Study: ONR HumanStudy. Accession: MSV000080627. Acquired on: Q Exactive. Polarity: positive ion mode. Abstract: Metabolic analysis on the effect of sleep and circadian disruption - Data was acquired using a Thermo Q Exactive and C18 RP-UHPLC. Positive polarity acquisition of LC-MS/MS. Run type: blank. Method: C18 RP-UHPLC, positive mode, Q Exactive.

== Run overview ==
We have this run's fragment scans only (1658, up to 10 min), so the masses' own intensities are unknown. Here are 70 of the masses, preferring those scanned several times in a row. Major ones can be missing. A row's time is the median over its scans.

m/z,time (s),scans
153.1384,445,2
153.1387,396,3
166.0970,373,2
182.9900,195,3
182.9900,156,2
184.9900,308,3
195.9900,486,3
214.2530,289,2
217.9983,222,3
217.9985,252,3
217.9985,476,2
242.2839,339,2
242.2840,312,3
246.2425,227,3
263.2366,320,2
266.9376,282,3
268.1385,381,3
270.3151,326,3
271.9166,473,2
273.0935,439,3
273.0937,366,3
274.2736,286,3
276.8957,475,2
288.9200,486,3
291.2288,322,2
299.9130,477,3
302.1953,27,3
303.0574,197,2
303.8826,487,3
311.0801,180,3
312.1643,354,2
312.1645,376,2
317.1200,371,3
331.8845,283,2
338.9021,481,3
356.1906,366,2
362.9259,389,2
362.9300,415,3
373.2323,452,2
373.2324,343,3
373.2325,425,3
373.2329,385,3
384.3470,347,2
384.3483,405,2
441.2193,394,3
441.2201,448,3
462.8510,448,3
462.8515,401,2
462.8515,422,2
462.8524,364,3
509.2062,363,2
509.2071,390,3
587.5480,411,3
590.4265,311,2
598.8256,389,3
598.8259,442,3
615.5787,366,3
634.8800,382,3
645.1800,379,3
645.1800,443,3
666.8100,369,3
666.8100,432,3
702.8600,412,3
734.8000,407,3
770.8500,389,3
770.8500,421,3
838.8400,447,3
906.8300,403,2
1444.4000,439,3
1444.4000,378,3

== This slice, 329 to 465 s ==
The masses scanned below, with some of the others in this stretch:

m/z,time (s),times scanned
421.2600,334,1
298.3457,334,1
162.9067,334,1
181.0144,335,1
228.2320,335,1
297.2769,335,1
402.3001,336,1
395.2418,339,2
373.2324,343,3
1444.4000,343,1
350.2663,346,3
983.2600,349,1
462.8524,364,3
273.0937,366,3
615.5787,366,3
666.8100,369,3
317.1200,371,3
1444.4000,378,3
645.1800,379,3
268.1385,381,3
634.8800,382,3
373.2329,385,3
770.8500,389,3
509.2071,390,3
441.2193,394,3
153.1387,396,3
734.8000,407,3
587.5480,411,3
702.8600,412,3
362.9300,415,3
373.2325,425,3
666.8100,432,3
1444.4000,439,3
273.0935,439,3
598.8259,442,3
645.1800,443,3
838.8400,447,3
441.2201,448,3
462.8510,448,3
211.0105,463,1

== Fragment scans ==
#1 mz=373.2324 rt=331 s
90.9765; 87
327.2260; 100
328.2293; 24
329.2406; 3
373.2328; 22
Precursor loses CH2O2 to 327.2260. Tentative formulas, best first: C20H38O2PS+ 0.34. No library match.

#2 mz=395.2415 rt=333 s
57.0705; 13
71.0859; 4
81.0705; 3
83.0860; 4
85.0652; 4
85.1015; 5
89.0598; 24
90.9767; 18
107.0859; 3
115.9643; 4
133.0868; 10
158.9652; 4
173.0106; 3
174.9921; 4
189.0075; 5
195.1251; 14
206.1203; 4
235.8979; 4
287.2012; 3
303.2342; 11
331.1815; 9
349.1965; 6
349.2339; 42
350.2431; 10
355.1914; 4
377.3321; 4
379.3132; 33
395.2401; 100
Ion formula probably C20H36NaO6+.
Assigned peaks:
- m/z 57.0705 C4H9+
- m/z 71.0859 C5H11+
- m/z 81.0705 C6H9+
- m/z 83.0860 C6H11+
- m/z 85.0652 C5H9O+
- m/z 85.1015 C6H13+
- m/z 89.0598 C4H9O2+
- m/z 107.0859 C8H11+
- m/z 133.0868 C6H13O3+
- m/z 287.2012 C19H27O2+
- m/z 349.1965 C18H30NaO5+ (loss of C2H6O)
- m/z 349.2339 C19H34NaO4+ (loss of CH2O2)
- m/z 395.2401 C20H36NaO6+ precursor

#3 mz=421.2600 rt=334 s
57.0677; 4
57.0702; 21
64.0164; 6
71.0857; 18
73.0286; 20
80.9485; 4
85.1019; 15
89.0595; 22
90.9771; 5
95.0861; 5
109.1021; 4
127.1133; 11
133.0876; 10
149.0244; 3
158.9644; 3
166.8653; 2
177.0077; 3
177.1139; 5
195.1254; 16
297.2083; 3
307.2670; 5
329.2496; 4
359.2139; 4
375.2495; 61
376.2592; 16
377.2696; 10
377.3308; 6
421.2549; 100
Precursor loses CO2 to 377.2696. No formula scored well. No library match.

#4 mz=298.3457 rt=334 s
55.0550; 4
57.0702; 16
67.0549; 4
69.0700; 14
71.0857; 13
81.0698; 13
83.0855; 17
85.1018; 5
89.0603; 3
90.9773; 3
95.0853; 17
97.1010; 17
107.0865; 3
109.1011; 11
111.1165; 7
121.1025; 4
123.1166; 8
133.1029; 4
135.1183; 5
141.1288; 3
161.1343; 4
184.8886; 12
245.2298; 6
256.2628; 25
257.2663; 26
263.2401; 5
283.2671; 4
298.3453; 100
No formula scored well. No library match.

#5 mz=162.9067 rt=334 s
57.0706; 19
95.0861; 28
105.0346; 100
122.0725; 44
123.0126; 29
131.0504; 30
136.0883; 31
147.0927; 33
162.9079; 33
No formula scored well. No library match.

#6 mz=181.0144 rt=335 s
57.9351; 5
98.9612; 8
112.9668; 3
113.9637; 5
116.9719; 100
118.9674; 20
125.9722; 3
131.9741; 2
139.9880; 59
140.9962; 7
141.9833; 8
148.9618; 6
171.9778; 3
Reads as inorganic or metal-containing ion.

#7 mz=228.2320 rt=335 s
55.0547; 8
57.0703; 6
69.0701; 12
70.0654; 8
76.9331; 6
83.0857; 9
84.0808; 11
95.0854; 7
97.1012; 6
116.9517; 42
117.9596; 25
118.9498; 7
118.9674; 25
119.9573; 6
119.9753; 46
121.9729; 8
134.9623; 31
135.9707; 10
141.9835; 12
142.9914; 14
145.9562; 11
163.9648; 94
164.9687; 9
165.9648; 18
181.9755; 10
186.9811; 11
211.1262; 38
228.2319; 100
Ion C14H30NO+, likely [M+H]+ of C14H29NO; structure open. Some main peaks are unassigned, so the spectrum may be mixed.

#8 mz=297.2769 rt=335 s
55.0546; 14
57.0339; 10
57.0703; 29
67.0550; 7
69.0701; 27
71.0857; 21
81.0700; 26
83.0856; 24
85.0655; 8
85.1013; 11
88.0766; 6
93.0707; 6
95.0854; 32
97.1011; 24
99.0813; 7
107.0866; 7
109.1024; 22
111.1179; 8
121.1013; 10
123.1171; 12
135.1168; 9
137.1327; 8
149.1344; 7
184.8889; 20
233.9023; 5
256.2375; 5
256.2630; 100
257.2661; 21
Ion C19H37O2+, likely [M+H]+ of C19H36O2; structure open.
Assigned peaks:
- m/z 55.0546 C4H7+
- m/z 57.0339 C3H5O+
- m/z 57.0703 C4H9+
- m/z 67.0550 C5H7+
- m/z 69.0701 C5H9+
- m/z 71.0857 C5H11+
- m/z 81.0700 C6H9+
- m/z 83.0856 C6H11+
- m/z 85.0655 C5H9O+
- m/z 85.1013 C6H13+
- m/z 93.0707 C7H9+
- m/z 95.0854 C7H11+
- m/z 97.1011 C7H13+
- m/z 99.0813 C6H11O+
- m/z 107.0866 C8H11+
- m/z 109.1024 C8H13+
- m/z 111.1179 C8H15+
- m/z 121.1013 C9H13+
- m/z 123.1171 C9H15+
- m/z 135.1168 C10H15+
- m/z 137.1327 C10H17+

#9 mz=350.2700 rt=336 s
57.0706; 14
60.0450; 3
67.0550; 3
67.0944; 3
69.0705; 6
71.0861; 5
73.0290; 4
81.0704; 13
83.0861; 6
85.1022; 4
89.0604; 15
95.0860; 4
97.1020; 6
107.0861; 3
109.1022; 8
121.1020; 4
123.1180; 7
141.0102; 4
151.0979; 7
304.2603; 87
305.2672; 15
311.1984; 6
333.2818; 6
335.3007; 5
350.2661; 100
No formula scored well. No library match.

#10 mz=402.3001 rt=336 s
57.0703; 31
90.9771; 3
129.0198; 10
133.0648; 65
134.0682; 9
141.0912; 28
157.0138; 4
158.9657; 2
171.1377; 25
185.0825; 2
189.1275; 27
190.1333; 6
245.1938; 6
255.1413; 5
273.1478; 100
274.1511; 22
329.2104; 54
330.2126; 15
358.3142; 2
Tentative formulas, best first: C25H40NO3+ 0.79. If right, neutral C25H39NO3, [M+H]+. If C25H40NO3+: assigned ions: 329.2104 C21H29O3+, 273.1478 C17H21O3+, 189.1275 C13H17O+, 171.1377 C10H19O2+, 141.0912 C8H13O2+, 133.0648 C9H9O+, 57.0703 C4H9+. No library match.

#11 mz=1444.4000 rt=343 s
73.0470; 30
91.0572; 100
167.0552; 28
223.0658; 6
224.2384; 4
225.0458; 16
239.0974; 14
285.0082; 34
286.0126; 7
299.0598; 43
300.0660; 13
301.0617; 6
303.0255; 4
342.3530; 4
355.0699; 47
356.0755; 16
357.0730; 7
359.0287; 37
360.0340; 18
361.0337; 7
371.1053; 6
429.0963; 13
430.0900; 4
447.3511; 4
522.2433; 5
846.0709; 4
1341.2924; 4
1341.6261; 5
Reads as siloxane background ion.

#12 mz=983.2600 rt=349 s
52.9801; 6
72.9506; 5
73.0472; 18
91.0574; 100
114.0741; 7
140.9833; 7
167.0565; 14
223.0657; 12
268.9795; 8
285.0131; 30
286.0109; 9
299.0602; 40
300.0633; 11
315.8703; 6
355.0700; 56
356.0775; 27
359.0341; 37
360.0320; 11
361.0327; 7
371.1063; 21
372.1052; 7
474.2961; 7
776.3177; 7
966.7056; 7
Reads as siloxane background ion.

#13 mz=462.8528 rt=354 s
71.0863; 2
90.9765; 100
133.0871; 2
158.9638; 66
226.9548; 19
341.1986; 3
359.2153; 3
Probably not a sample metabolite as such: salt cluster ion, C4H8O10Cl2Na6K+.

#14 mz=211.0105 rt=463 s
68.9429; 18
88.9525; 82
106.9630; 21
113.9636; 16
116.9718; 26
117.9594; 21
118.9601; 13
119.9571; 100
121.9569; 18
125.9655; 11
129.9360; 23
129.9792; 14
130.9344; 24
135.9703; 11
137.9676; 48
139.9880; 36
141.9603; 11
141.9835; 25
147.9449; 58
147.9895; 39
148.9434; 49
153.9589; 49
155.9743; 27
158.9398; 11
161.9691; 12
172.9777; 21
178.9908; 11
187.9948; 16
Reads as inorganic or metal-containing ion.

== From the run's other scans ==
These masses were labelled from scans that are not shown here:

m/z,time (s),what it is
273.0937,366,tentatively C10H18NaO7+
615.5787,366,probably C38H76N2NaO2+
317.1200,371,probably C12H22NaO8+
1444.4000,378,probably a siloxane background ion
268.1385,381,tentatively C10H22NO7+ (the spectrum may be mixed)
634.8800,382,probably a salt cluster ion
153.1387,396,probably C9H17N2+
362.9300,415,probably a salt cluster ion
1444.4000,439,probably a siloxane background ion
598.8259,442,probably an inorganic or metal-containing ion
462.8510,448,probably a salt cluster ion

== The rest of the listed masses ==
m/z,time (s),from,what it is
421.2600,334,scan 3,unassigned
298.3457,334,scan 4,unassigned
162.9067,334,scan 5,unassigned
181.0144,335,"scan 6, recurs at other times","probably an inorganic or metal-containing ion (perhaps background, or a peak's tail)"
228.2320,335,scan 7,probably C14H29NO [M+H]+ (the spectrum may be mixed)
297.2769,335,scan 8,probably C19H36O2 [M+H]+
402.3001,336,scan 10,unassigned
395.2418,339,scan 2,tentatively C20H36NaO6+
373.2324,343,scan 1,unassigned
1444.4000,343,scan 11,probably a siloxane background ion
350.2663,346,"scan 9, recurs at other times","unassigned (perhaps background, or a peak's tail)"
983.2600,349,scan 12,probably a siloxane background ion
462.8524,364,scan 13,probably a salt cluster ion
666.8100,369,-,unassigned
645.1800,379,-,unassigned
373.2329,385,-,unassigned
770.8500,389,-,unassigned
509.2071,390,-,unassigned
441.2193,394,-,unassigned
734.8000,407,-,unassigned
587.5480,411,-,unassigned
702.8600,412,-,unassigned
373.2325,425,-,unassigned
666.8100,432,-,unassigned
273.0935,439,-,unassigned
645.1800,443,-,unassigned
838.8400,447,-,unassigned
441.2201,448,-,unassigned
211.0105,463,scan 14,probably an inorganic or metal-containing ion